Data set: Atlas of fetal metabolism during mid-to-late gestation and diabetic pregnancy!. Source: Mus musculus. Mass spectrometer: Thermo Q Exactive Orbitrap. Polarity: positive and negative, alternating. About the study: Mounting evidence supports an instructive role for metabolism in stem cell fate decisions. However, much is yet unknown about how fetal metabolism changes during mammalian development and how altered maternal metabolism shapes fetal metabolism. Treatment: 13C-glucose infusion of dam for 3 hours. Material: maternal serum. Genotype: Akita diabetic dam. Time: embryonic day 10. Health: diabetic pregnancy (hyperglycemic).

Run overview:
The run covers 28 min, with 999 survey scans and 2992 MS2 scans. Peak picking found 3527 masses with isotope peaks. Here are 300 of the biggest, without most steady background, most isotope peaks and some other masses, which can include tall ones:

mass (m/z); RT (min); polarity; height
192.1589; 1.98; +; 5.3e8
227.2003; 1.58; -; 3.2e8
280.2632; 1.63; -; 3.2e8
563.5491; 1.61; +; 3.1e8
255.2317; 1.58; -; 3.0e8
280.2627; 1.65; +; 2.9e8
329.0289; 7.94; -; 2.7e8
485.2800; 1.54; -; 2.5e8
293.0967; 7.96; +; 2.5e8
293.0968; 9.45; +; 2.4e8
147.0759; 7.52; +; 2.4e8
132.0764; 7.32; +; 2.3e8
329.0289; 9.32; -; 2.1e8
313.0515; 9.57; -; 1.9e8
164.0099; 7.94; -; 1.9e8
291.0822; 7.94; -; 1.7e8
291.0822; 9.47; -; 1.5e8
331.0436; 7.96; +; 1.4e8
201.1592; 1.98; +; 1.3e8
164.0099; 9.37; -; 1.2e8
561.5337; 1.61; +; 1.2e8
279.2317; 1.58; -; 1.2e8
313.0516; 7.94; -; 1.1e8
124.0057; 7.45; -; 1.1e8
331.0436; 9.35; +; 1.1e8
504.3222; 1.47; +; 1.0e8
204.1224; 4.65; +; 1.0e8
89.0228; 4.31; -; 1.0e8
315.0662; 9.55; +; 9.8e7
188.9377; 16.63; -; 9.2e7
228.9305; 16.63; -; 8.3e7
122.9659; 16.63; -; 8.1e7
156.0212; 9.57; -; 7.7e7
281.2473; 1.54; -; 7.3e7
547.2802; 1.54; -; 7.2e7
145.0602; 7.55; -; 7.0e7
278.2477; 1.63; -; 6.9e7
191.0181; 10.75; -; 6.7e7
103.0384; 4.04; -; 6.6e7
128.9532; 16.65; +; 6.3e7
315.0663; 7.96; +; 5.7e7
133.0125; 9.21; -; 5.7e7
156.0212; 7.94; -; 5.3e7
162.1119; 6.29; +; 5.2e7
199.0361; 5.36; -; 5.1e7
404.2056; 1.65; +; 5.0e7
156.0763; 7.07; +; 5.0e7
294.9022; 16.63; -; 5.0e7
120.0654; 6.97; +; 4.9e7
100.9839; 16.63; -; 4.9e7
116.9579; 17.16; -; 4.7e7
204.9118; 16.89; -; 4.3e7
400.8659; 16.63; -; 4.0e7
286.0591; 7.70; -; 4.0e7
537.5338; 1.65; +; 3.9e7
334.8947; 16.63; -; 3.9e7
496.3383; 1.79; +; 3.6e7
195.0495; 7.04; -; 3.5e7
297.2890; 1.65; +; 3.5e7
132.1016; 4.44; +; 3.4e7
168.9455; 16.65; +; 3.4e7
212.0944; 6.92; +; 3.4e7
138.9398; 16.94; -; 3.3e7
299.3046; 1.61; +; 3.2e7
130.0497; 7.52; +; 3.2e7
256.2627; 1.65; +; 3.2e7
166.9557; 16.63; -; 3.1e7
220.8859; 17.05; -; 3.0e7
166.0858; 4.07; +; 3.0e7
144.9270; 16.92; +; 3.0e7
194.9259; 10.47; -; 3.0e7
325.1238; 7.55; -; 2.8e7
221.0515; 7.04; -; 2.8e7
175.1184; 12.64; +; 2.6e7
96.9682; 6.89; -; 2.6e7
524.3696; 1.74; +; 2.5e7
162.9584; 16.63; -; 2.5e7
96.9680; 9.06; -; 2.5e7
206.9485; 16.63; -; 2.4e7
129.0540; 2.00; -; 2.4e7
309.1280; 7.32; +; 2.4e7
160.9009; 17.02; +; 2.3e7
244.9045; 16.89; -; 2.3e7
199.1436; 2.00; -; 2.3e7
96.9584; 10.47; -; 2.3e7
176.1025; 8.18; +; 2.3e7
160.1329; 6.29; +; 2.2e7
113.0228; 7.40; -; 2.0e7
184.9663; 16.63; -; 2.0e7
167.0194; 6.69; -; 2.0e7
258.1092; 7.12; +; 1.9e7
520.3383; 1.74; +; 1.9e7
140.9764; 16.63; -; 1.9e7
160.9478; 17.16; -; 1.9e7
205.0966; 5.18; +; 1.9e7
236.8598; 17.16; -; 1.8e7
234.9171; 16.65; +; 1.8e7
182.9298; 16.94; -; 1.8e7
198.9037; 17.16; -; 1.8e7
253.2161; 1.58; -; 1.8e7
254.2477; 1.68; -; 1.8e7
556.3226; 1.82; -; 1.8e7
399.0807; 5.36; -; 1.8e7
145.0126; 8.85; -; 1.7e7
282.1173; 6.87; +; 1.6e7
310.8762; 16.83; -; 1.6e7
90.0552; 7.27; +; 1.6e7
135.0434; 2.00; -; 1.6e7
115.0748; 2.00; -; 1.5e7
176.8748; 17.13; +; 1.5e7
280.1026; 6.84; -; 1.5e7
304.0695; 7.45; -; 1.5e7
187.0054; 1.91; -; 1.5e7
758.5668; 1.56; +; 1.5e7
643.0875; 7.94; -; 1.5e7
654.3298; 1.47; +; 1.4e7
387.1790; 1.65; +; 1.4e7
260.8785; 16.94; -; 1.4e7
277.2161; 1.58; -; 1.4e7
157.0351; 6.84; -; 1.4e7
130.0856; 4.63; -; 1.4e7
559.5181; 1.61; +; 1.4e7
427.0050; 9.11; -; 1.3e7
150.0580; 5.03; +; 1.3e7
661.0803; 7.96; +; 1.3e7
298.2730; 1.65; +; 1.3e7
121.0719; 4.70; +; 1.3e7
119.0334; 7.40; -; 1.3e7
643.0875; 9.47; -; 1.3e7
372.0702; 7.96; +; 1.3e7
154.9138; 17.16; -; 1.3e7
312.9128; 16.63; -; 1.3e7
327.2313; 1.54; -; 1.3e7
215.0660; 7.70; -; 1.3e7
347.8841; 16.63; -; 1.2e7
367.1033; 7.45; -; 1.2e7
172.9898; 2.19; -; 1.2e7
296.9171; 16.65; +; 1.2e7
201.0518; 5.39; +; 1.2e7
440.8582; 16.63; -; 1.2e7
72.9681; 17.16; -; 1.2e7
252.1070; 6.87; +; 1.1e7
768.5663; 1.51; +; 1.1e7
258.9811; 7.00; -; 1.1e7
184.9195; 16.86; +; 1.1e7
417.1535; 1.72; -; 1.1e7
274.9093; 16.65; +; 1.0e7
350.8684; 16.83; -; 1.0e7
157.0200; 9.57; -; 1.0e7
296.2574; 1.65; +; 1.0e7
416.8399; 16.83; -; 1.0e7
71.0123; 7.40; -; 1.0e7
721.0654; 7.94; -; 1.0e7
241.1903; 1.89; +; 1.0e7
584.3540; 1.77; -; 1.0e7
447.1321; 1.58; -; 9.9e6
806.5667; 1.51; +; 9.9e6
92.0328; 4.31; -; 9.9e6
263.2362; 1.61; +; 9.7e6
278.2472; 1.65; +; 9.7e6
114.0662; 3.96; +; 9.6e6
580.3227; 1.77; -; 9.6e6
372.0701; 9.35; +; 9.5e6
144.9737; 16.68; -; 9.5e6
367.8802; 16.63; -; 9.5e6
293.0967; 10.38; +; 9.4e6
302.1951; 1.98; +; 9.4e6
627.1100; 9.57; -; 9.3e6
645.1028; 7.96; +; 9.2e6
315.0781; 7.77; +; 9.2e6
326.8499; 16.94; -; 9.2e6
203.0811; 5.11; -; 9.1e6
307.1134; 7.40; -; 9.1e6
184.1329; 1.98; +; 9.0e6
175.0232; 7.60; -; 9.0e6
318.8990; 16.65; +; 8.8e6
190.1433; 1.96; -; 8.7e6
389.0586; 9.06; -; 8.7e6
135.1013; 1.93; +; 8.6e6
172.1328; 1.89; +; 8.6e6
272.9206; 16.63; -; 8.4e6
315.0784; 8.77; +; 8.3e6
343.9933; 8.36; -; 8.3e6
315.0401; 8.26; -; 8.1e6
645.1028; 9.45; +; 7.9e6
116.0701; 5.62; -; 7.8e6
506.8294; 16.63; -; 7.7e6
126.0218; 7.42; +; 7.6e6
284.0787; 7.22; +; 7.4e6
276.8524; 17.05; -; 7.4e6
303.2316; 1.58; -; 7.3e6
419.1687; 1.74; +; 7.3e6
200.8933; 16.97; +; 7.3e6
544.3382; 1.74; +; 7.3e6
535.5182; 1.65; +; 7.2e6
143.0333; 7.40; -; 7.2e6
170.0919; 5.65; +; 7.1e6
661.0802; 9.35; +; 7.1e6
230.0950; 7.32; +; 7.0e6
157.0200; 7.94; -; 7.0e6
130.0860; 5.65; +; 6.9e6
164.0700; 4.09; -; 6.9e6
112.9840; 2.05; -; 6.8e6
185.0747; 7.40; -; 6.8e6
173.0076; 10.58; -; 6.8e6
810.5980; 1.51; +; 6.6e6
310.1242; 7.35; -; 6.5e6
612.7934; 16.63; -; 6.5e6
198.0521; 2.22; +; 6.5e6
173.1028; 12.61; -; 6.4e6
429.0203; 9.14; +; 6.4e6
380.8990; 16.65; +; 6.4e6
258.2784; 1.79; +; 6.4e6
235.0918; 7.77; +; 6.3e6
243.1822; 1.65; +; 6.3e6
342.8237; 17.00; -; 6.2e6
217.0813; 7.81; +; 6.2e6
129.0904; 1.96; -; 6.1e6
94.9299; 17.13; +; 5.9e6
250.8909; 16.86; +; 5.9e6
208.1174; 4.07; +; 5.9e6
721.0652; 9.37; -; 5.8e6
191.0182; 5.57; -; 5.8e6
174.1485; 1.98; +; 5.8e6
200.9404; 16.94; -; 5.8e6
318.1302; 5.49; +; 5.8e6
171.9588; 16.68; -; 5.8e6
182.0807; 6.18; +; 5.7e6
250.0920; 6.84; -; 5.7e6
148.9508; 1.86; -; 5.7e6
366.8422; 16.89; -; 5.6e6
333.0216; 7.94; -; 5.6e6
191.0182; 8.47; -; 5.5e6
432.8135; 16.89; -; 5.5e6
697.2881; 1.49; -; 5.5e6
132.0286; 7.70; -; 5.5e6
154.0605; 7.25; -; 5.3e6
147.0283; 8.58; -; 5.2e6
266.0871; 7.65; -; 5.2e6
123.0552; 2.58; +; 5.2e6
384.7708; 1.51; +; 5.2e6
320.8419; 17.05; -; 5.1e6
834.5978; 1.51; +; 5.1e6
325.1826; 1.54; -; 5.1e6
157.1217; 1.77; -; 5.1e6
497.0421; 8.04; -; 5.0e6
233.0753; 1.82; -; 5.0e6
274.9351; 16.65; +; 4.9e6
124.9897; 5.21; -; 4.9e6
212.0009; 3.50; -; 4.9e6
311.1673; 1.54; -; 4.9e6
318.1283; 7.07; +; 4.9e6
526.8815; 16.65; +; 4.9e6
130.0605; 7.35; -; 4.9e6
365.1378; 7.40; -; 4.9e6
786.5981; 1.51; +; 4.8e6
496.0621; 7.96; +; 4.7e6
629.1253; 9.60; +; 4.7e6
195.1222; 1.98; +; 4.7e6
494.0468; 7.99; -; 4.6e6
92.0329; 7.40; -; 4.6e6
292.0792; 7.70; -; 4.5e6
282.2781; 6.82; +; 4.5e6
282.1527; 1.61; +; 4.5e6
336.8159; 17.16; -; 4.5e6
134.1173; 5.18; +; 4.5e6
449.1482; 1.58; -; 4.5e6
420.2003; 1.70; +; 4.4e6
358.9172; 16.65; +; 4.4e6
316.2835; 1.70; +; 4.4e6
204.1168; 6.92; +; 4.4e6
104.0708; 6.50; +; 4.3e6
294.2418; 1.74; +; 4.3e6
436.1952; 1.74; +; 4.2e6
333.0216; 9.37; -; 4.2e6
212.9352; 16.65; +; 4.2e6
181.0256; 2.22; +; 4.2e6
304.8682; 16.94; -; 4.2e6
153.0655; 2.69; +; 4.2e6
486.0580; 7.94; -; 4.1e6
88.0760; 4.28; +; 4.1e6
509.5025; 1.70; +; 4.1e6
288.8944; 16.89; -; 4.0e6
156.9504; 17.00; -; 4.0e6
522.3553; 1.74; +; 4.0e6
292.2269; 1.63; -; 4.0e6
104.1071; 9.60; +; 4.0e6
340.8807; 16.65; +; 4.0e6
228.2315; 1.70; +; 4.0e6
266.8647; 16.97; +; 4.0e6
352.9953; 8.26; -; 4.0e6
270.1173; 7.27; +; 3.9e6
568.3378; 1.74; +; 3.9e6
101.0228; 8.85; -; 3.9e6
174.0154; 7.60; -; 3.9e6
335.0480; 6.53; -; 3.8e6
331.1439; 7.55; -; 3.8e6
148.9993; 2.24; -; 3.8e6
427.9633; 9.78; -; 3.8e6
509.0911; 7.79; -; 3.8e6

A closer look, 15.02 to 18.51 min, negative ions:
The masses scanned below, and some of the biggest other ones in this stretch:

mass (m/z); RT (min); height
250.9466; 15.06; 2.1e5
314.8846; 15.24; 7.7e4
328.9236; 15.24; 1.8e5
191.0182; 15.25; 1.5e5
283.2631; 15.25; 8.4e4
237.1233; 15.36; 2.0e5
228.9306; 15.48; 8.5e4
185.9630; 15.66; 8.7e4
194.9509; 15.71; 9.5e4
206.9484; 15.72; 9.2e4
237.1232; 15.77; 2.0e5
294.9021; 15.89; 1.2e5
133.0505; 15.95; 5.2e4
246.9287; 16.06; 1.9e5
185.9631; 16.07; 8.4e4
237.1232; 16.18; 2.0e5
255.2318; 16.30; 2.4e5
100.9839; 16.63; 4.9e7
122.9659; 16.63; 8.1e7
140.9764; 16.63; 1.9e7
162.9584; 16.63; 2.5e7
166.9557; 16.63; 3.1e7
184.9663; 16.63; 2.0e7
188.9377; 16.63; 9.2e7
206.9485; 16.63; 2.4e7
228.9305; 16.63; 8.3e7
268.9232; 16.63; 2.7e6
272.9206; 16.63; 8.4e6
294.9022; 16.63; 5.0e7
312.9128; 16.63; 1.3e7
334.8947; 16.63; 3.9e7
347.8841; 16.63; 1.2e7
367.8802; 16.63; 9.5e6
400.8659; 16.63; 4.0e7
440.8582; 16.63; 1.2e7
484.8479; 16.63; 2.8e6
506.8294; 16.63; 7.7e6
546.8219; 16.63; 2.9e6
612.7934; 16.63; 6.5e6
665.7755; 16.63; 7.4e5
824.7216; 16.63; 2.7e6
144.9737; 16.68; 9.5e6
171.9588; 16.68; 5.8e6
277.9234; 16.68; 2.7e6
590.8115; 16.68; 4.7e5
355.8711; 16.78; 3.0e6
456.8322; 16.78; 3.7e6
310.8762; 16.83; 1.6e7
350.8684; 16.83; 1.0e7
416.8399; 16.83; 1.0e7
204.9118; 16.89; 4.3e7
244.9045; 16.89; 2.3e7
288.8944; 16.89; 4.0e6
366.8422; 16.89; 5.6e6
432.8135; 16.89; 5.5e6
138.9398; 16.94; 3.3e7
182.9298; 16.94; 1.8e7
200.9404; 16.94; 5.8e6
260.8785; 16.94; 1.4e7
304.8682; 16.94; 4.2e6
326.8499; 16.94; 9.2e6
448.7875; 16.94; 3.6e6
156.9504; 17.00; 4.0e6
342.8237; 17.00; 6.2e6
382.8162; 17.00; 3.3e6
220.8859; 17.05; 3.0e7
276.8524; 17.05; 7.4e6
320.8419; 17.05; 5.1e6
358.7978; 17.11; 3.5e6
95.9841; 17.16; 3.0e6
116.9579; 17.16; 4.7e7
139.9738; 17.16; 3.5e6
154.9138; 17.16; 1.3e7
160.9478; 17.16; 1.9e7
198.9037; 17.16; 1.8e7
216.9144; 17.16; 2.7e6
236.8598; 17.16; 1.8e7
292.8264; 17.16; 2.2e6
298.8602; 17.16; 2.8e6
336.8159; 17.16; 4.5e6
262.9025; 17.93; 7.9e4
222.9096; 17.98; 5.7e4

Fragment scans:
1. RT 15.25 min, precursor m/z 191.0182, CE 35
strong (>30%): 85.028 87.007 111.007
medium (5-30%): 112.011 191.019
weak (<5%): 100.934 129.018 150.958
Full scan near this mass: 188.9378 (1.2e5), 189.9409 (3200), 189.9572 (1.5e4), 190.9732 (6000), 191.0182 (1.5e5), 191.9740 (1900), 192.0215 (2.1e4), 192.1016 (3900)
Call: Best ion formula, uncertain: C6H7O7-. This spectrum alone may not be enough to confirm it. Much of the strong signal is not assigned to this ion.

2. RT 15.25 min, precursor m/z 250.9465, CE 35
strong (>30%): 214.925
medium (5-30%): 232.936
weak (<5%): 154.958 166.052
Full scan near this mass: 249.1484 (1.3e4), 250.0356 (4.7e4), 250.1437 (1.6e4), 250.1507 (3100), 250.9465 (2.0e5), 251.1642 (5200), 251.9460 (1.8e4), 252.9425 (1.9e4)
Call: Likely inorganic or metal-containing ion.

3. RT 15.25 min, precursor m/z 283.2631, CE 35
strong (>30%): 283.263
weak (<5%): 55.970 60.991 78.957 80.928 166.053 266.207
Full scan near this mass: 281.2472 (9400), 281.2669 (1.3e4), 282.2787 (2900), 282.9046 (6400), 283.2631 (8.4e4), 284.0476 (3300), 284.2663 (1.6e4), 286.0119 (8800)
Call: Best ion formula, uncertain: C18H35O2-.

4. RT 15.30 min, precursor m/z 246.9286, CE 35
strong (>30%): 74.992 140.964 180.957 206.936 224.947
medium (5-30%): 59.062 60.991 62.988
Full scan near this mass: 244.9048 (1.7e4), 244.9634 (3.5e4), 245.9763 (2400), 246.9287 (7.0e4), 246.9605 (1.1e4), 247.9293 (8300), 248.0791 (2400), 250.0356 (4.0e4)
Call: Likely inorganic or metal-containing ion.

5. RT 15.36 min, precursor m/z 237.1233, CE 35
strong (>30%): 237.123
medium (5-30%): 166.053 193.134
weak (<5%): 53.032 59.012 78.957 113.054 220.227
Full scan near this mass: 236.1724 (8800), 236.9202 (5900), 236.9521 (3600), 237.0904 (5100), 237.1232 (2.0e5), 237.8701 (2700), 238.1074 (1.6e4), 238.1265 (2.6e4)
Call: Best ion formula, uncertain: C12H17N2O3-. A better scan would help confirm this.

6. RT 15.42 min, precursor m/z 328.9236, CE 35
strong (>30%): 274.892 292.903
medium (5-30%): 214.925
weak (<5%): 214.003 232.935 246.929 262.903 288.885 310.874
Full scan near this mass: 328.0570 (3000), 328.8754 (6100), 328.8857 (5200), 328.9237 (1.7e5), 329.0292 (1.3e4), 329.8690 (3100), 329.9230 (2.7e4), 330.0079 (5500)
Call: Likely inorganic or metal-containing ion.

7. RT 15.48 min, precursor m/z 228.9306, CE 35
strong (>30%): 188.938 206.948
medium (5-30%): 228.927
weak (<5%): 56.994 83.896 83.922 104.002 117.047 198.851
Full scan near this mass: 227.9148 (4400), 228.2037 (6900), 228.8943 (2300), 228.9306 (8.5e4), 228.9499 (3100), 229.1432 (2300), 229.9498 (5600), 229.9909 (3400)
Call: Likely inorganic or metal-containing ion.

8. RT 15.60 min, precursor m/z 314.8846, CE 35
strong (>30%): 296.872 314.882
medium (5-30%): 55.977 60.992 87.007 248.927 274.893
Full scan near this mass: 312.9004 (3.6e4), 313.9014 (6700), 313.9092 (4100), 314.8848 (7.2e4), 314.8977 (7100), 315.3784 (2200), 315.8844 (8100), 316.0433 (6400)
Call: Likely inorganic or metal-containing ion. A better scan would help confirm this.

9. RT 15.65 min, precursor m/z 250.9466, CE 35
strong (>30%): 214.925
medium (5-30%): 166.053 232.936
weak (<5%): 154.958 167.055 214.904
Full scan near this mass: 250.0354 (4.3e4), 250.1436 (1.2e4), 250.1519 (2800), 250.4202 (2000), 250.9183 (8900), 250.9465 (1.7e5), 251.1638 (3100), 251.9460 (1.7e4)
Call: Likely inorganic or metal-containing ion.

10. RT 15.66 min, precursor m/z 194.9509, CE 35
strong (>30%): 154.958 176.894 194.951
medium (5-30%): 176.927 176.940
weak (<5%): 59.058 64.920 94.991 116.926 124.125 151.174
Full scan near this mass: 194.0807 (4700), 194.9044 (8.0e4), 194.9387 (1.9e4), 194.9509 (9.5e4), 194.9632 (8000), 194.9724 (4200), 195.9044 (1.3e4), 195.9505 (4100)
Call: Likely inorganic or metal-containing ion. The spectrum may be mixed.

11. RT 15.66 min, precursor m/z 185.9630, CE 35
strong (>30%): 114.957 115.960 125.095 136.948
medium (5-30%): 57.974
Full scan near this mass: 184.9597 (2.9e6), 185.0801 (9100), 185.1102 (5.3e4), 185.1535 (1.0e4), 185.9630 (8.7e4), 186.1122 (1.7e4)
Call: Likely inorganic or metal-containing ion.

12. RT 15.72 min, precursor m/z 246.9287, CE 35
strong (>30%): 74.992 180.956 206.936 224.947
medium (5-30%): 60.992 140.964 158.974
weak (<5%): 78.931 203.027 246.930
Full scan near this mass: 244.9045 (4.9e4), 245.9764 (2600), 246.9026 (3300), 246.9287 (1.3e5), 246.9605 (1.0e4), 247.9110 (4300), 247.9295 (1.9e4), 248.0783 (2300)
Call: Likely inorganic or metal-containing ion.

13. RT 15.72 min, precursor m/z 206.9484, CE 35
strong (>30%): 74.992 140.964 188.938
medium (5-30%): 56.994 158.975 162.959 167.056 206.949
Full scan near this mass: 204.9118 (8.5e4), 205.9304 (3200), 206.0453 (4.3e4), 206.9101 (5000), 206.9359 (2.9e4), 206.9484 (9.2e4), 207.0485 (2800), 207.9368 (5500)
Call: Likely inorganic or metal-containing ion. A better scan would help confirm this.

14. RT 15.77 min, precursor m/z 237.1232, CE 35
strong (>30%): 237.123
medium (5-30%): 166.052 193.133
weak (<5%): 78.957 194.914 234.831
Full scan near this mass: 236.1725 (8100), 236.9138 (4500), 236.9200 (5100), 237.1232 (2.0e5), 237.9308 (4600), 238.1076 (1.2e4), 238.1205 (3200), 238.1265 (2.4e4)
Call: Best ion formula, uncertain: C12H17N2O3-. A better scan would help confirm this.

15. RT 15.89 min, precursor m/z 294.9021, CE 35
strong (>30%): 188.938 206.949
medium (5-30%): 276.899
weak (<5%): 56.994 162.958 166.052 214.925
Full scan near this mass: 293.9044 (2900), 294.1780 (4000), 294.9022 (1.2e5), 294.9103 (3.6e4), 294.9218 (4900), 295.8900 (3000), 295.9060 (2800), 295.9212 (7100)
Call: Likely inorganic or metal-containing ion.

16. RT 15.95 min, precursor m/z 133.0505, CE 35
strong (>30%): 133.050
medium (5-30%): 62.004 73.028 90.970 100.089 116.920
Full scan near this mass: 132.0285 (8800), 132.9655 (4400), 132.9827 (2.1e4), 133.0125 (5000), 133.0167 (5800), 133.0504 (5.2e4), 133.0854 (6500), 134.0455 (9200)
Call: Best ion formula, uncertain: C5H9O4-. A better scan would help confirm this.

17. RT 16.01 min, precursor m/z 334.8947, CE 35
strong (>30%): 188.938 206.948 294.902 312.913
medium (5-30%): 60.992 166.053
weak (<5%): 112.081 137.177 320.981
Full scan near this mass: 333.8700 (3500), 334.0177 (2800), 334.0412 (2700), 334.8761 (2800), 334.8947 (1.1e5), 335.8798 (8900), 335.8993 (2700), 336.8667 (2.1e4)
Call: Likely inorganic or metal-containing ion.

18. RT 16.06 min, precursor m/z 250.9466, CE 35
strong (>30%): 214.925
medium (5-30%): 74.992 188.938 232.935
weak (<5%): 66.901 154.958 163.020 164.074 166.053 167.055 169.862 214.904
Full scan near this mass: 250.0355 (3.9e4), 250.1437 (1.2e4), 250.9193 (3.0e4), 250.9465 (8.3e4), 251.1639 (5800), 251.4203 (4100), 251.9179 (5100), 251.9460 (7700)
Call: Likely inorganic or metal-containing ion.

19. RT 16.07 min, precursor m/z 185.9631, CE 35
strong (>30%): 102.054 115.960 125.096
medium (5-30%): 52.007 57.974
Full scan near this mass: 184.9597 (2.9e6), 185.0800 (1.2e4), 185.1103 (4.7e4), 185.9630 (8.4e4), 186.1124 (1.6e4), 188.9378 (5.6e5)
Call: Likely inorganic or metal-containing ion. A better scan would help confirm this.

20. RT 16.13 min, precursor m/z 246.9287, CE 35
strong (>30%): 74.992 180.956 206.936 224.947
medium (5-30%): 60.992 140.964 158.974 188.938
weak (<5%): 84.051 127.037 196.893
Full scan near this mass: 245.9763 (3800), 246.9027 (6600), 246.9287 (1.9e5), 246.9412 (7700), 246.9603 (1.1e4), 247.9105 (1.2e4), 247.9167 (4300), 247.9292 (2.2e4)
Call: Likely inorganic or metal-containing ion.

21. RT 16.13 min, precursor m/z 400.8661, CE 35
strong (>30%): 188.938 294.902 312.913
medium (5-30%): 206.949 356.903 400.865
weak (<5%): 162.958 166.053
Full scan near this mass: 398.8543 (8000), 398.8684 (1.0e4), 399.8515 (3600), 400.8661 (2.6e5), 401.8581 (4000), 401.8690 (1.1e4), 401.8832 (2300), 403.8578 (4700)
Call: Likely inorganic or metal-containing ion.

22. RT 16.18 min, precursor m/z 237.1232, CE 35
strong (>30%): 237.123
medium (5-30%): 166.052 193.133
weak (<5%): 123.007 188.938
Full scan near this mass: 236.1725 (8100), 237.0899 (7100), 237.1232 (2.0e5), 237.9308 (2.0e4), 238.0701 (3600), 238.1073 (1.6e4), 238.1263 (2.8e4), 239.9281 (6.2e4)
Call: Best ion formula, uncertain: C12H17N2O3-. A better scan would help confirm this.

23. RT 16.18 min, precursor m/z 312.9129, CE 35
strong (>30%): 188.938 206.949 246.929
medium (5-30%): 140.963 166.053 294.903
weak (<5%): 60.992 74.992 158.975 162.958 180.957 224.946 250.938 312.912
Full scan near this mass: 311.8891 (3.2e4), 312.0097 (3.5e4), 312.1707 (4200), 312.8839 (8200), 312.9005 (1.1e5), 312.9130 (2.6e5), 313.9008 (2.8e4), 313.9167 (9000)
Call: Likely inorganic or metal-containing ion.

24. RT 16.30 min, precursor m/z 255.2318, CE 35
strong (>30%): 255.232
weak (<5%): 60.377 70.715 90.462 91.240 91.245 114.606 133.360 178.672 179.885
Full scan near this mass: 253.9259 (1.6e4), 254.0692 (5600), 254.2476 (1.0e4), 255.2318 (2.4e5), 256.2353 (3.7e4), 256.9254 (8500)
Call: The ion is C16H31O2-. A better scan would help confirm this.

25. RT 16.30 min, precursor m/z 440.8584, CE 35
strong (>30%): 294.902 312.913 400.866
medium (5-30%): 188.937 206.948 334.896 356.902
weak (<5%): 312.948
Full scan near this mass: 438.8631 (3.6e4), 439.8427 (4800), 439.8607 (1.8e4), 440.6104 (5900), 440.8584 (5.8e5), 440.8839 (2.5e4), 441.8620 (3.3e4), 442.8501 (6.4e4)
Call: Likely inorganic or metal-containing ion.

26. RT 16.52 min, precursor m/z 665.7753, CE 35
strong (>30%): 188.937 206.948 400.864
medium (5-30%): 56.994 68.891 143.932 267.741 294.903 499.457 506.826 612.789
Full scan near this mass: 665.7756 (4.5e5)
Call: Likely inorganic or metal-containing ion.

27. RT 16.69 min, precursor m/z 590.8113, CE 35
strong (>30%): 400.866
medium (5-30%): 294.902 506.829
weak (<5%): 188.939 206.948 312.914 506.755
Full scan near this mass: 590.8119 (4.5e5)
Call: Likely inorganic or metal-containing ion.

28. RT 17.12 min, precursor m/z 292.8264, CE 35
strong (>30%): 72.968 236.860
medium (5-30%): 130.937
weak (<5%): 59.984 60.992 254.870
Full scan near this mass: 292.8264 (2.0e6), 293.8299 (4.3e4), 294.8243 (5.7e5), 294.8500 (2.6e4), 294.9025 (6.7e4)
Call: Likely inorganic or metal-containing ion.

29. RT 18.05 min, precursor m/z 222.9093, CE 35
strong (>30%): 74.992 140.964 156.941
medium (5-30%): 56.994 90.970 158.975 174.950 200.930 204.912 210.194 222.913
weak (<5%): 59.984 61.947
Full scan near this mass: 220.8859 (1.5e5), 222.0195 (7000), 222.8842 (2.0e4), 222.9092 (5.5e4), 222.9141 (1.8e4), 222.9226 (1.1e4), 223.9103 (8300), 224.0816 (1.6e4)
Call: Likely inorganic or metal-containing ion. The spectrum may be mixed.

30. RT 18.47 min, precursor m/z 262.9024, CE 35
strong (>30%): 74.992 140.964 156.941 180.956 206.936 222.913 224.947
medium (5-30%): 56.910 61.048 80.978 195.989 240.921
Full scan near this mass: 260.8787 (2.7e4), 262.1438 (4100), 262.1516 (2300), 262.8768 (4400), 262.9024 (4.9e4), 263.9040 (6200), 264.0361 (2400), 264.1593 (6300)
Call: Likely inorganic or metal-containing ion.

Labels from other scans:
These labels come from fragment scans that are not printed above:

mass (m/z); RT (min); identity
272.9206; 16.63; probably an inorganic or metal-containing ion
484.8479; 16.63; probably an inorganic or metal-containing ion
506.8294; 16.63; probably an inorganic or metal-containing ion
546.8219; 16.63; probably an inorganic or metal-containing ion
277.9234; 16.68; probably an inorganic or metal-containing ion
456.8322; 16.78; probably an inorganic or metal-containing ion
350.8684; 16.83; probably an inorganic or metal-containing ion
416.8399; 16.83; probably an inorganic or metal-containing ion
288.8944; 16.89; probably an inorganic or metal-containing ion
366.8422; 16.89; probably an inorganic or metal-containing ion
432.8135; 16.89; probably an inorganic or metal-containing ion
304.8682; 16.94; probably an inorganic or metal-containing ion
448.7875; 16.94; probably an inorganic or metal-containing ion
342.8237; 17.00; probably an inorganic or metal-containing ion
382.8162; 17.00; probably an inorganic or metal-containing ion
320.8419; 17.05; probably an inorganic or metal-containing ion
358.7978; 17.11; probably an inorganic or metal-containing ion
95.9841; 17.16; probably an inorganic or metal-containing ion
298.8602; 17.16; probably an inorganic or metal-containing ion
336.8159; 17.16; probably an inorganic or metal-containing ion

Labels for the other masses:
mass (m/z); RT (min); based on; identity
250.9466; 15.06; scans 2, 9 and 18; probably an inorganic or metal-containing ion
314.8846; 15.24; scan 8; probably an inorganic or metal-containing ion
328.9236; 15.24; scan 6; probably an inorganic or metal-containing ion
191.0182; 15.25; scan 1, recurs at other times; tentatively C6H7O7- (the spectrum may be mixed) (perhaps background, or a peak's tail)
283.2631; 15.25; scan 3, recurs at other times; tentatively C18H35O2- (perhaps background, or a peak's tail)
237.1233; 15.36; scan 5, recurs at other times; tentatively C12H17N2O3- (perhaps background, or a peak's tail)
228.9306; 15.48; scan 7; probably an inorganic or metal-containing ion
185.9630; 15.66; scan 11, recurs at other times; probably an inorganic or metal-containing ion (perhaps background, or a peak's tail)
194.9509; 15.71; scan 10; probably an inorganic or metal-containing ion
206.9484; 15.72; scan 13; probably an inorganic or metal-containing ion
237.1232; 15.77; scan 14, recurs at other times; tentatively C12H17N2O3- (perhaps background, or a peak's tail)
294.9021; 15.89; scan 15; probably an inorganic or metal-containing ion
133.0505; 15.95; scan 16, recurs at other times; tentatively C5H9O4- (perhaps background, or a peak's tail)
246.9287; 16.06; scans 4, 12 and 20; probably an inorganic or metal-containing ion
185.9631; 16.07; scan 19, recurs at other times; probably an inorganic or metal-containing ion (perhaps background, or a peak's tail)
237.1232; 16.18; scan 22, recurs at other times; tentatively C12H17N2O3- (perhaps background, or a peak's tail)
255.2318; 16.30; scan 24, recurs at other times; probably C16H31O2- (perhaps background, or a peak's tail)
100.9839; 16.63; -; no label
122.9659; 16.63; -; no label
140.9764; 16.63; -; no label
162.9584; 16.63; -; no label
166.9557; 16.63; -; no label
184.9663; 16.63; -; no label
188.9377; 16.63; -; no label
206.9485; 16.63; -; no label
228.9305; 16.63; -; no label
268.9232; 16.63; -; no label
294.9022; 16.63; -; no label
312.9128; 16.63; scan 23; probably an inorganic or metal-containing ion
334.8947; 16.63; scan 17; probably an inorganic or metal-containing ion
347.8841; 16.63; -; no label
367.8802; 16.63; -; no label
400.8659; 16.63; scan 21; probably an inorganic or metal-containing ion
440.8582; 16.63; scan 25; probably an inorganic or metal-containing ion
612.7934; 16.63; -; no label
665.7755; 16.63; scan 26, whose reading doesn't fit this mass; no label
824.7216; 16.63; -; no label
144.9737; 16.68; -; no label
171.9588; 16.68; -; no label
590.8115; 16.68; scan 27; probably an inorganic or metal-containing ion
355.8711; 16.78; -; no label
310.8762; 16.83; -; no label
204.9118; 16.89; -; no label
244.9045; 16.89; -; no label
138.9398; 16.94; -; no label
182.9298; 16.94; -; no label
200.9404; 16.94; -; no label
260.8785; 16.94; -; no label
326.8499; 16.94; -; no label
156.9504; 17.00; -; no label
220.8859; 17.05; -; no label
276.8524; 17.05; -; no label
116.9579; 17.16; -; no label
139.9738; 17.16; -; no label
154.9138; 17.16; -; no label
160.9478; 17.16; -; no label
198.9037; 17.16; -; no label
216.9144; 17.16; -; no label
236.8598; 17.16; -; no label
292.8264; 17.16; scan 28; probably an inorganic or metal-containing ion
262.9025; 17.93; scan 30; probably an inorganic or metal-containing ion
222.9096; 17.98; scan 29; probably an inorganic or metal-containing ion